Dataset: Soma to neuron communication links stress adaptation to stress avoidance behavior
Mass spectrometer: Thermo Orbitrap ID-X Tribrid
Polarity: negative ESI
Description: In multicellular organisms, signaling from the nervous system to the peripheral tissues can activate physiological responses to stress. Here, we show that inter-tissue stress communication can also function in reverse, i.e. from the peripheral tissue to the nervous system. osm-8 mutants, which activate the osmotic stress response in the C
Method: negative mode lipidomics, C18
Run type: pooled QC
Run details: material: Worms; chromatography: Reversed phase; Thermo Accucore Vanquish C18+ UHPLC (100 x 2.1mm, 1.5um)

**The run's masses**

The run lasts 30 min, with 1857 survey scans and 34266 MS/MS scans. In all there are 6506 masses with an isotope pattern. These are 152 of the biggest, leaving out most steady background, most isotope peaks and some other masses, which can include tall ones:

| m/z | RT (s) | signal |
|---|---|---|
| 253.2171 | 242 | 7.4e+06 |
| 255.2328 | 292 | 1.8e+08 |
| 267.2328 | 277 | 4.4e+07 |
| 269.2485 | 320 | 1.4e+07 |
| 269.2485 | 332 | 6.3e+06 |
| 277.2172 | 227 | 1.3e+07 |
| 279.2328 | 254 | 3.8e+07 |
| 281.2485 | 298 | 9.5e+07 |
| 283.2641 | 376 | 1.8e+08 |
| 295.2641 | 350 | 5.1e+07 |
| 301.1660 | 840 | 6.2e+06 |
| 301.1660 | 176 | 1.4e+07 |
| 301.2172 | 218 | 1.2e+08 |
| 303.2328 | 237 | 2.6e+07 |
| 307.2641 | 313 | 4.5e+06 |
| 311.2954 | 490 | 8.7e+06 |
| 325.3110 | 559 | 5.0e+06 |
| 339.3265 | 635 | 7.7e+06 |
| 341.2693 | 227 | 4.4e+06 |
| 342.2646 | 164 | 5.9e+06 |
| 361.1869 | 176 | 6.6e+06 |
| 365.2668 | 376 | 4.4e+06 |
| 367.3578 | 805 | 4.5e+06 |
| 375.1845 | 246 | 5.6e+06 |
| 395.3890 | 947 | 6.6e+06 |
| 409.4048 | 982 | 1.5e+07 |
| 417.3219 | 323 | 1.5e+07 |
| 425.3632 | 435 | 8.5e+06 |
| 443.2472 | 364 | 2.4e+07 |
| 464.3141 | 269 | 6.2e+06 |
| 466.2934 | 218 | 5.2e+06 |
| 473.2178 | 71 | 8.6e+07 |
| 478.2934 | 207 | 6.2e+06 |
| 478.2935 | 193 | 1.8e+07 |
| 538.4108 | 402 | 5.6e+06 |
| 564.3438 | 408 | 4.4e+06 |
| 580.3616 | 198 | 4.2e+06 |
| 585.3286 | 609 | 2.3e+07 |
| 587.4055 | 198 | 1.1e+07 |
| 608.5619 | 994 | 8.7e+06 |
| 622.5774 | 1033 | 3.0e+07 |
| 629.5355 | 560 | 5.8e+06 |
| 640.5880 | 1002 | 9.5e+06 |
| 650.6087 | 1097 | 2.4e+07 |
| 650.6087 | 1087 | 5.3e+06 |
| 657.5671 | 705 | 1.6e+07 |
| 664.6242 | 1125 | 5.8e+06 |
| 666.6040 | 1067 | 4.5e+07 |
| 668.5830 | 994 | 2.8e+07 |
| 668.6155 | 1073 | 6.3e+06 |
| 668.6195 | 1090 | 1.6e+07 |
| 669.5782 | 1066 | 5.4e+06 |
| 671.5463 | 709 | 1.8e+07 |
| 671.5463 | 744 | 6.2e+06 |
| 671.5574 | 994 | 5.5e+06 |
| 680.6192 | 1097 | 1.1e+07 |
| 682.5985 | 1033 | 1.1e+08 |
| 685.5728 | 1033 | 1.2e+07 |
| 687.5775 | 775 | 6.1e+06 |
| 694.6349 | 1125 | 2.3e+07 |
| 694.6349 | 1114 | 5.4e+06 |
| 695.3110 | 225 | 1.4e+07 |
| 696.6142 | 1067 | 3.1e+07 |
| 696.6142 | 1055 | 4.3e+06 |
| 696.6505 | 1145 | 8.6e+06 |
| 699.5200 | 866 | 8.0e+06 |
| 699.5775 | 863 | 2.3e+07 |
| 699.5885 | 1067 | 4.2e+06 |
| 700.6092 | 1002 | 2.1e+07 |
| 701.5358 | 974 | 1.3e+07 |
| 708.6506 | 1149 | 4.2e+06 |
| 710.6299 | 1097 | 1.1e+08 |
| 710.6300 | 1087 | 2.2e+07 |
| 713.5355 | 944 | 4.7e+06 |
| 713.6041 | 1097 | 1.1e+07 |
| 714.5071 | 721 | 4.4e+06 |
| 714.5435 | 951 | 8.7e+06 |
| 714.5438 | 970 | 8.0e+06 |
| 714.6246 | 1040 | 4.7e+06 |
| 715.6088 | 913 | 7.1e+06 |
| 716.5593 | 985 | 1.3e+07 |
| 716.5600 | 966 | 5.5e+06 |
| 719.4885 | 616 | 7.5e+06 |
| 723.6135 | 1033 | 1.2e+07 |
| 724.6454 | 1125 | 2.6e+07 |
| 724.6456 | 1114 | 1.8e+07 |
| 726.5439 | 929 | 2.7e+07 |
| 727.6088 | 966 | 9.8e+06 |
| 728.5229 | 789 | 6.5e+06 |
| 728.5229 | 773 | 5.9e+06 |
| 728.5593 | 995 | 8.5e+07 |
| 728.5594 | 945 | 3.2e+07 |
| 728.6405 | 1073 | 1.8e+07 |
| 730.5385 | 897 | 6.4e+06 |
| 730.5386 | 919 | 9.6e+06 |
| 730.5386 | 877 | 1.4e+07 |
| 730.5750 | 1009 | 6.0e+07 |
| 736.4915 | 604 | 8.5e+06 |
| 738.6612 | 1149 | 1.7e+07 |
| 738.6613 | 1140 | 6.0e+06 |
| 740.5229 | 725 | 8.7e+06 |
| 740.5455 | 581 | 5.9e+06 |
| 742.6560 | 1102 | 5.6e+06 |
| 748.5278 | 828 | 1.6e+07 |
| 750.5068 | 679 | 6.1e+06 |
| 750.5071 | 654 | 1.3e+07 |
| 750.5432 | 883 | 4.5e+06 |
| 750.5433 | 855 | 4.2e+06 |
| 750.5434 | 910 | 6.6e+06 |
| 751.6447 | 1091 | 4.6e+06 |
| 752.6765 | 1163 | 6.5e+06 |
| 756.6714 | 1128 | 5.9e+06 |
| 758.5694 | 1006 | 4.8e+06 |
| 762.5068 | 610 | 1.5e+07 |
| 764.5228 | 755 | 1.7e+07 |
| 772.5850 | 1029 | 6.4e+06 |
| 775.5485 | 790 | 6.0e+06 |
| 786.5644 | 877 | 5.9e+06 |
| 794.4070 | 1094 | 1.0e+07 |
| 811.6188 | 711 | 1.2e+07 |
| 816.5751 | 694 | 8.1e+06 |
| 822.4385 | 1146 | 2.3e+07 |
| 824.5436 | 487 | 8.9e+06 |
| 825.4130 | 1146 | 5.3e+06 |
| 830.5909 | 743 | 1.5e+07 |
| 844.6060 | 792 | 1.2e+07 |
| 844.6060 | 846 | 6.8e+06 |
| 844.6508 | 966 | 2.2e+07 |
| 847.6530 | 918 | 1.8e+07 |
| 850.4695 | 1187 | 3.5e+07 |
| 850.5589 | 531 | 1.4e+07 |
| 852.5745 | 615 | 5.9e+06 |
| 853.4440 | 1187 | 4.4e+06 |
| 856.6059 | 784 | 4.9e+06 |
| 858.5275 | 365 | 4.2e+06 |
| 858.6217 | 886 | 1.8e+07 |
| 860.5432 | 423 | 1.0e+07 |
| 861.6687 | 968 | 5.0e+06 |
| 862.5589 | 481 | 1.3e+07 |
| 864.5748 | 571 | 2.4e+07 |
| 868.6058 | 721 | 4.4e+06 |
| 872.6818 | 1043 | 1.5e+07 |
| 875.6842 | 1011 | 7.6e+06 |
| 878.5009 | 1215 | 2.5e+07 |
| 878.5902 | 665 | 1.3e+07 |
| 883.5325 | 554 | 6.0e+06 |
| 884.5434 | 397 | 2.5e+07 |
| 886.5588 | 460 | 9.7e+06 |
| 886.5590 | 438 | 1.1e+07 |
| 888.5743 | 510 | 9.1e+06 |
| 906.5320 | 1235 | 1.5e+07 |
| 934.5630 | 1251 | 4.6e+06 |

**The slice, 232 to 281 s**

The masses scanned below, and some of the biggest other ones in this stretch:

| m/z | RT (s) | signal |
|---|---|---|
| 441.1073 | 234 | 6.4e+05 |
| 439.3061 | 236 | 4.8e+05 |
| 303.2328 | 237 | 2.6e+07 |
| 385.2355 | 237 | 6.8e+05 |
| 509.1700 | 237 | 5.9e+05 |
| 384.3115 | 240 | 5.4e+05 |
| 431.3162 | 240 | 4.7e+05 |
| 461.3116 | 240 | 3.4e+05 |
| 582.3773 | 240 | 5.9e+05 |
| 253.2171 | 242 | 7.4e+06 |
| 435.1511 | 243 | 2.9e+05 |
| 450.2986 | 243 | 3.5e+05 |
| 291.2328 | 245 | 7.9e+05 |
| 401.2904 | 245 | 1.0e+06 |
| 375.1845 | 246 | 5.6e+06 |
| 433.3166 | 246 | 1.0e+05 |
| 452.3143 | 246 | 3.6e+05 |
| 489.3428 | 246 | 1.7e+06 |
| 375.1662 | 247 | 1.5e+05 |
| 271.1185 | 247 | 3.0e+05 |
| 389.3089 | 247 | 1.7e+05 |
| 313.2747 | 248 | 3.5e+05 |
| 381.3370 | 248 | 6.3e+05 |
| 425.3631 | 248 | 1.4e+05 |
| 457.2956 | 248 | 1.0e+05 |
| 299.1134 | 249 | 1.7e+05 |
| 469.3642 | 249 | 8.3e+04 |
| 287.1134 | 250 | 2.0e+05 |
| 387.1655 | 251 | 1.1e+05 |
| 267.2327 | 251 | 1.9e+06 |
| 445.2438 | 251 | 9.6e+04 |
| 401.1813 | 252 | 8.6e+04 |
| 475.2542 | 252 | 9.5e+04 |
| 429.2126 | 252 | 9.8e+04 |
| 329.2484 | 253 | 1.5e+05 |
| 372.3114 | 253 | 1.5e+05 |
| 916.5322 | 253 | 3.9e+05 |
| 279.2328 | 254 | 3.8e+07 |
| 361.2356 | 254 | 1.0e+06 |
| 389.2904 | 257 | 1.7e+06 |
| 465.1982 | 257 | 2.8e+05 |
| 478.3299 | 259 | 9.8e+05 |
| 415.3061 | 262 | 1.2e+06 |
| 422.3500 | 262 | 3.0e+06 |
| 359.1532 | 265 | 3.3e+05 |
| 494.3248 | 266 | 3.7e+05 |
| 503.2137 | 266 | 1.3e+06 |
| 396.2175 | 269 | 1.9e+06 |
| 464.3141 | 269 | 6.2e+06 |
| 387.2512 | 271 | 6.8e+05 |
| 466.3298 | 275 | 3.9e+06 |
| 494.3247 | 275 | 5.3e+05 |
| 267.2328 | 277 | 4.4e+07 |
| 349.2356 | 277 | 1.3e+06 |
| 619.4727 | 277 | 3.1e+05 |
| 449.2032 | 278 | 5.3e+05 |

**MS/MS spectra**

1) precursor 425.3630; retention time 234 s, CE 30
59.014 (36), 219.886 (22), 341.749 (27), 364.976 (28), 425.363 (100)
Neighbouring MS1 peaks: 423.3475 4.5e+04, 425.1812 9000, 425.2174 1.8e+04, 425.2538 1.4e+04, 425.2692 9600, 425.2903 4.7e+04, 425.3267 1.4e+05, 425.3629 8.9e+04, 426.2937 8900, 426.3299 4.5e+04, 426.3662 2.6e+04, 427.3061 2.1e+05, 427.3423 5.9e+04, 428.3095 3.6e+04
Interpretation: Ion formula probably C26H49O4-. The spectrum may be mixed.

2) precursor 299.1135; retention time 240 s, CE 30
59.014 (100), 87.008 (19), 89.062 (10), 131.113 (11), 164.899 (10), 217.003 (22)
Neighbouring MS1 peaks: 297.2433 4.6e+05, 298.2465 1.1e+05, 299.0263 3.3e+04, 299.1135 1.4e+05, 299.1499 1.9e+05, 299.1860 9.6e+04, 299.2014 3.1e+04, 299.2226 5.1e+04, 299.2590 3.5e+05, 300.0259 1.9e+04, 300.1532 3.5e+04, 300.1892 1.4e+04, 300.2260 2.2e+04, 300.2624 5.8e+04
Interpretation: Ion formula probably C14H19O7-. This scan alone may not settle the call. The spectrum may be mixed.
Peak formulas, by exact mass: 87.008 C3H3O3-; 59.014 C2H3O2-

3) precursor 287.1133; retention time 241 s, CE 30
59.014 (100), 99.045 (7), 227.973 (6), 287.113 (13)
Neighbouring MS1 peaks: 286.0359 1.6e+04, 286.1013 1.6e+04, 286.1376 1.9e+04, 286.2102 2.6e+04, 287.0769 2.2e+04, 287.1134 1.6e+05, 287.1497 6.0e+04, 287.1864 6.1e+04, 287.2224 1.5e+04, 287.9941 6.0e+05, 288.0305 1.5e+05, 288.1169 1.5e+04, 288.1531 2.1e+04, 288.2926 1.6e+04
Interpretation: Ion formula probably C13H19O7-.
Peak formulas, by exact mass: 287.113 C13H19O7- (precursor); 99.045 C5H7O2- loss of C8H12O5; 59.014 C2H3O2-

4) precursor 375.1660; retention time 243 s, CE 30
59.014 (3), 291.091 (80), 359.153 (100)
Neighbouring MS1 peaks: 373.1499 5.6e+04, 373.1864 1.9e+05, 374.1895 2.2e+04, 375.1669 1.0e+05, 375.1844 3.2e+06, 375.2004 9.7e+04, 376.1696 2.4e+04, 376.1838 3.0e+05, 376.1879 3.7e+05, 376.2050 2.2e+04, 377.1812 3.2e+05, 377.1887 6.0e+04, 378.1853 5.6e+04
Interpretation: Ion formula probably C17H27O9-. Another ion of the same compound would help confirm this. Some main peaks are unassigned, so the spectrum may be mixed. The spectrum may be mixed.

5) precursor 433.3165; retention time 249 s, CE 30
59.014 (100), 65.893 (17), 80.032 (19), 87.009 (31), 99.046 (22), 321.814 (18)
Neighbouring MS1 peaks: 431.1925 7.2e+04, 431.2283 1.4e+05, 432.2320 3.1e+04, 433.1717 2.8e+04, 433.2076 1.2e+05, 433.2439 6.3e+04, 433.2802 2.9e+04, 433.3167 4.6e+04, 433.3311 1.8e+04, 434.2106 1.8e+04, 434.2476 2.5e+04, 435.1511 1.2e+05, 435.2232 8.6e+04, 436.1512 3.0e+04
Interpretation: Ion formula C23H45O7-; adduct and structure open. Another ion of the same compound would help confirm this.
Peak formulas, by exact mass: 99.046 C5H7O2-; 87.009 C3H3O3-; 59.014 C2H3O2-

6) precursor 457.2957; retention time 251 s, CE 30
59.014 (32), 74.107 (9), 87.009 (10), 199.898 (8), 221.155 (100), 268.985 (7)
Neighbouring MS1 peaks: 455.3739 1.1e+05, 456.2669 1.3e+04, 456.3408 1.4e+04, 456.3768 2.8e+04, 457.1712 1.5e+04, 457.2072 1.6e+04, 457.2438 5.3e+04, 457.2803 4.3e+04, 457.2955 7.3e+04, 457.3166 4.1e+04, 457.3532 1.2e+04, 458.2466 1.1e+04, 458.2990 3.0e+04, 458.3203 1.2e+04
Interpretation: Ranked ion formulas (unconfirmed): C28H41O5-, score 0.72. Under C28H41O5-: peaks explained: 221.155 C14H21O2-, 87.009 C3H3O3-, 59.014 C2H3O2-. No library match. The spectrum may be mixed.

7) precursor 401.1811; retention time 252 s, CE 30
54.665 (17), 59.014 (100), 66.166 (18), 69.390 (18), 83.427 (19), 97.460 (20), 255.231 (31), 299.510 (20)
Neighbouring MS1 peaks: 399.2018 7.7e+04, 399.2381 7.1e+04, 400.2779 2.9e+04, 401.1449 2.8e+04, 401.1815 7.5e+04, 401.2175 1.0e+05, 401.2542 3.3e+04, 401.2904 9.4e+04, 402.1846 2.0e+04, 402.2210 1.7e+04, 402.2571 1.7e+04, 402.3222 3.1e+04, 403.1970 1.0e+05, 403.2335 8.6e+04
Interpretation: Ion formula probably C19H29O9-. This scan alone may not settle the call. Some main peaks are unassigned, so the spectrum may be mixed. The spectrum may be mixed.

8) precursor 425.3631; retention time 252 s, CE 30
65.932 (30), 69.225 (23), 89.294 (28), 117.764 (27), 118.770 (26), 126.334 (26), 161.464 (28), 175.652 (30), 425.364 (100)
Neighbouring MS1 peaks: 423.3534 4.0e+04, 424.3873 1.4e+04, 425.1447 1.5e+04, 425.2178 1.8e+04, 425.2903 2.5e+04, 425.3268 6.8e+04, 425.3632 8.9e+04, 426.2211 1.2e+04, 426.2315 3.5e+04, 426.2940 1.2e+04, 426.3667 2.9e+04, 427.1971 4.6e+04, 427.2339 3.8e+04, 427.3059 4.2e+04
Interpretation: Ion formula probably C26H49O4-. This scan alone may not settle the call. Some main peaks are unassigned, so the spectrum may be mixed. The spectrum may be mixed.

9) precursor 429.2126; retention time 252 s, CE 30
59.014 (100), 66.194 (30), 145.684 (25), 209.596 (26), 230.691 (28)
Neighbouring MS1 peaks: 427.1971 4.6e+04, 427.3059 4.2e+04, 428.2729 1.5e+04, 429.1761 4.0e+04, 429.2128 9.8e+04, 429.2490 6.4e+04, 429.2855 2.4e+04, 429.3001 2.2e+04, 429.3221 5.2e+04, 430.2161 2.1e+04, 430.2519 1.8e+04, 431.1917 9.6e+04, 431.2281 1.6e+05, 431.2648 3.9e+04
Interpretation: Ion formula probably C21H33O9-. This scan alone may not settle the call. Some main peaks are unassigned, so the spectrum may be mixed. The spectrum may be mixed.

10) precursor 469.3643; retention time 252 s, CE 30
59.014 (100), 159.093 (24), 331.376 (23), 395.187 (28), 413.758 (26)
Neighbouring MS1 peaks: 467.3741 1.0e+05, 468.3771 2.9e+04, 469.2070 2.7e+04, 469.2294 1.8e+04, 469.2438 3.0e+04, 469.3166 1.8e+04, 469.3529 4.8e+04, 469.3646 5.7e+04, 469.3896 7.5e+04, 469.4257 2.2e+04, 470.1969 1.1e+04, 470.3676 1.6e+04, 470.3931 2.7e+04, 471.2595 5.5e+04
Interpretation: Ranked ion formulas (unconfirmed): C26H49N2O5-, score 0.29. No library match. The spectrum may be mixed.

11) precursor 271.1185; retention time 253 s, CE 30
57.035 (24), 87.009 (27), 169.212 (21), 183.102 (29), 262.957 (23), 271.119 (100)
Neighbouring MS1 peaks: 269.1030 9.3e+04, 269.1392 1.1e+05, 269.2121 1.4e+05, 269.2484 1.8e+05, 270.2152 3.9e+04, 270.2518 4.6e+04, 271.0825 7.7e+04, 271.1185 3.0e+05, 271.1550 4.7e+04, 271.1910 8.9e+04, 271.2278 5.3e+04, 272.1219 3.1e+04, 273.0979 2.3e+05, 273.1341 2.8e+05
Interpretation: Ion formula probably C13H19O6-.
Peak formulas, by exact mass: 271.119 C13H19O6- (precursor); 183.102 C10H15O3- loss of C3H4O3; 87.009 C3H3O3- loss of C10H16O3; 57.035 C3H5O-

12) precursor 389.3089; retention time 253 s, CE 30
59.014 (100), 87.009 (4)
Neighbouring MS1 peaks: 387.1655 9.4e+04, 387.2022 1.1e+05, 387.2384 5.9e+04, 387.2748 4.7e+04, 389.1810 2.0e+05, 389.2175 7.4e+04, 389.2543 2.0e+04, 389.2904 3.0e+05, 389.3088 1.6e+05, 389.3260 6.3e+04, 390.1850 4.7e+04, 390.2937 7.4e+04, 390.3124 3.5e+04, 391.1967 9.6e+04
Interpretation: Ranked ion formulas (unconfirmed): C22H45O3S-, score 0.42. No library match. The spectrum may be mixed.

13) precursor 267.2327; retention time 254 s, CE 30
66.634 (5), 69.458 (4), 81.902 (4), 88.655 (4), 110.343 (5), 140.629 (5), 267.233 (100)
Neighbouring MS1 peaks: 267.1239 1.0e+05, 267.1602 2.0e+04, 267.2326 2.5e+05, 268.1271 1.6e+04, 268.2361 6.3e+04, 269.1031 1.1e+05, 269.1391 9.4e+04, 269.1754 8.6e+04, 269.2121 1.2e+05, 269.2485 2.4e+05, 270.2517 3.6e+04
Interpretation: Ion formula C17H31O2-; adduct and structure open. This scan alone may not settle the call.

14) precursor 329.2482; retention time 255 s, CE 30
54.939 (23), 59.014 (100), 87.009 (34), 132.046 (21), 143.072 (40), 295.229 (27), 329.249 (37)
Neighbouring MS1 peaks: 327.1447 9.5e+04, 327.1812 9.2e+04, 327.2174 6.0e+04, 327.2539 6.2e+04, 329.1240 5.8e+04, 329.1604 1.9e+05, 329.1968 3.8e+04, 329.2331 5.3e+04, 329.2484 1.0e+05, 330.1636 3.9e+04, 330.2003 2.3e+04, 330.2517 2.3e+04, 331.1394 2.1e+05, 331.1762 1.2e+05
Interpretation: Formula: undetermined. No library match. The spectrum may be mixed.

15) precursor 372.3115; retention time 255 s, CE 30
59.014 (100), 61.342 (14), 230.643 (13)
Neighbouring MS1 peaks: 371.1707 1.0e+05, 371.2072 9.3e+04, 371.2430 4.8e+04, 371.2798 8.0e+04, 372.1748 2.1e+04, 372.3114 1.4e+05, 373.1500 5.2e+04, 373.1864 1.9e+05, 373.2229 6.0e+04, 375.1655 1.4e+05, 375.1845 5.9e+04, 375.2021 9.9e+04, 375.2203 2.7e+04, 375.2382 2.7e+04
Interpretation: Ion formula C21H42NO4-; adduct and structure open. This scan alone may not settle the call.
Peak formulas, by exact mass: 59.014 C2H3O2-

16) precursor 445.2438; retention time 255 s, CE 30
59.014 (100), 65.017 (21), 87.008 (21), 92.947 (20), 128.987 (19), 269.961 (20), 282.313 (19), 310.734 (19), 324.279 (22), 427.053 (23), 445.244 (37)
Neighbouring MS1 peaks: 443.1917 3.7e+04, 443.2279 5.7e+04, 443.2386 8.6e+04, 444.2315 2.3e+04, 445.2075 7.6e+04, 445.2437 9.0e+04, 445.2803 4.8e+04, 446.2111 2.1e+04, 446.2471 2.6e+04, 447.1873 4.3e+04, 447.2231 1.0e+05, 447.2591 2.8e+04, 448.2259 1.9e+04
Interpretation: Ion formula probably C22H37O9-. This scan alone may not settle the call. Some main peaks are unassigned, so the spectrum may be mixed. The spectrum may be mixed.

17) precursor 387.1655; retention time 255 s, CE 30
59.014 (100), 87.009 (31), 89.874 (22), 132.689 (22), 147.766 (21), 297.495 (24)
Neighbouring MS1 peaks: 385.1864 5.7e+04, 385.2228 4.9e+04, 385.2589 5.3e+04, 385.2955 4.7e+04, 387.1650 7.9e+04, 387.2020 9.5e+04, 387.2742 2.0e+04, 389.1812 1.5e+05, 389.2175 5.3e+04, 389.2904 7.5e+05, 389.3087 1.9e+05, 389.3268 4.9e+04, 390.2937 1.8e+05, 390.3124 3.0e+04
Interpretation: Ion formula C18H27O9-; adduct and structure open. The spectrum may be mixed.
Peak formulas, by exact mass: 87.009 C3H3O3-; 59.014 C2H3O2-

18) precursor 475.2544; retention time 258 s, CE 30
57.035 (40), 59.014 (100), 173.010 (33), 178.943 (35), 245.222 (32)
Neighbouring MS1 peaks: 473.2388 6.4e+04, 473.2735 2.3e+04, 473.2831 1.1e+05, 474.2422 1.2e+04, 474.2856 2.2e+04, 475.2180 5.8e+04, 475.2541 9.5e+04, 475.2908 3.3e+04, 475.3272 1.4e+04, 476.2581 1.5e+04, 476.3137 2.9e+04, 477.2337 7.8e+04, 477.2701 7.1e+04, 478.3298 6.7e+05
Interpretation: Ion formula probably C23H39O10-. This scan alone may not settle the call. The spectrum may be mixed.
Peak formulas, by exact mass: 59.014 C2H3O2-; 57.035 C3H5O-

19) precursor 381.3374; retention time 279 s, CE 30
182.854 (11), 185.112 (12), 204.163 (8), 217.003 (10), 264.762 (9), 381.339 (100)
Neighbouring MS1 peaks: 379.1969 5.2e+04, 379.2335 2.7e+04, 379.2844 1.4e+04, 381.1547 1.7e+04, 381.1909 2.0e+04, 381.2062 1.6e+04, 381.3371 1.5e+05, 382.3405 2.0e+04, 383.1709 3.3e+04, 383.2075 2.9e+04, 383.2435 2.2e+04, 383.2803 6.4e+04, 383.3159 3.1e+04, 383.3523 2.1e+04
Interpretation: Ion formula probably C24H45O3-. This scan alone may not settle the call.

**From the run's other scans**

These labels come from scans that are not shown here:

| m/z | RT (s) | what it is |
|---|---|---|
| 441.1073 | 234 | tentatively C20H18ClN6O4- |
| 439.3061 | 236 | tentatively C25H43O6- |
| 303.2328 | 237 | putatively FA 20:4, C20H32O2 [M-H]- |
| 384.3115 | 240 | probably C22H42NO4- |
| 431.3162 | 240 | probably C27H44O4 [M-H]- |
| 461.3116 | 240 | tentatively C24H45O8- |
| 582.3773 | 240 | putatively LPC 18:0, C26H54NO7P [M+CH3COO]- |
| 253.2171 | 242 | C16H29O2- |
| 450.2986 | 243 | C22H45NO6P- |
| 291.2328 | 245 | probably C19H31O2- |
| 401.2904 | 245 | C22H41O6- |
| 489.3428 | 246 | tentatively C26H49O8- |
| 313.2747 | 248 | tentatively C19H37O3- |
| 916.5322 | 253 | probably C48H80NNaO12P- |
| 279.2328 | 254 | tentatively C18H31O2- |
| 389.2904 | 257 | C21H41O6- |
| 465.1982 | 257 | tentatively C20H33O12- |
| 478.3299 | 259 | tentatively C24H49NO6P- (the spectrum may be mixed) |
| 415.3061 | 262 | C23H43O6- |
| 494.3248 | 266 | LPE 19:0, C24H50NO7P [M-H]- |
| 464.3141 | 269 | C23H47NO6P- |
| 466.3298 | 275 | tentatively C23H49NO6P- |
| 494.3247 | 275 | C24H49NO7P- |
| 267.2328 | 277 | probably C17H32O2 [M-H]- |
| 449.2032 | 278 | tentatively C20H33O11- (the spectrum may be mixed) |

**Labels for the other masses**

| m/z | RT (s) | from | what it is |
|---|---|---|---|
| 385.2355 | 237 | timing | probably [M-H+CH3COONa]- of the molecule that gives 303.2328 (putatively FA 20:4) |
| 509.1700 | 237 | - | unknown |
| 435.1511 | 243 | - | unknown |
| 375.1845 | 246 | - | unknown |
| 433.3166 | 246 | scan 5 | probably C23H45O7- |
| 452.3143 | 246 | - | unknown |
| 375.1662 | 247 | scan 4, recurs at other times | tentatively C17H27O9- (the spectrum may be mixed) (perhaps background, or a peak's tail) |
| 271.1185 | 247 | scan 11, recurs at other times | tentatively C13H19O6- (perhaps background, or a peak's tail) |
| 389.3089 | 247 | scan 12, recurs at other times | unknown (perhaps background, or a peak's tail) |
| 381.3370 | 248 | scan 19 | tentatively C24H45O3- |
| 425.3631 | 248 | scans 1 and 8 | tentatively C26H49O4- (the spectrum may be mixed) |
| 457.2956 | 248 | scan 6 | unknown |
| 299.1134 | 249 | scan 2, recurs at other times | tentatively C14H19O7- (the spectrum may be mixed) (perhaps background, or a peak's tail) |
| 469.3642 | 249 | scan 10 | unknown |
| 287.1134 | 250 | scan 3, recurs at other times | tentatively C13H19O7- (perhaps background, or a peak's tail) |
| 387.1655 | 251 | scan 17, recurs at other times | C18H27O9- (the spectrum may be mixed) (perhaps background, or a peak's tail) |
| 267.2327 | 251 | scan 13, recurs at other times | probably C17H31O2- (perhaps background, or a peak's tail) |
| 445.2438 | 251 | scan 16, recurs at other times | tentatively C22H37O9- (the spectrum may be mixed) (perhaps background, or a peak's tail) |
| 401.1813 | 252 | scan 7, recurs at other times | tentatively C19H29O9- (the spectrum may be mixed) (perhaps background, or a peak's tail) |
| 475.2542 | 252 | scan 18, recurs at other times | tentatively C23H39O10- (the spectrum may be mixed) (perhaps background, or a peak's tail) |
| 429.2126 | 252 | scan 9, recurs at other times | tentatively C21H33O9- (the spectrum may be mixed) (perhaps background, or a peak's tail) |
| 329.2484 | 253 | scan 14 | unknown |
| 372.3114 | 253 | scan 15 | probably C21H42NO4- |
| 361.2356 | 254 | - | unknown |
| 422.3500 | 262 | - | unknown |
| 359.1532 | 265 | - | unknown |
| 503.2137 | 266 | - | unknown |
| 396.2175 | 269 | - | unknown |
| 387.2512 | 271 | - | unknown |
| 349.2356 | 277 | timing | probably [M-H+CH3COONa]- of the molecule that gives 267.2328 (C17H32O2) |
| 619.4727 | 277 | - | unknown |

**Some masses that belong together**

- At 237 s, 2 masses probably come from one molecule, putatively FA 20:4 (C20H32O2): 303.2328 [M-H]- and 385.2355 [M-H+CH3COONa]-.
- At 277 s, 2 masses probably come from one molecule, C17H32O2: 267.2328 [M-H]- and 349.2356 [M-H+CH3COONa]-.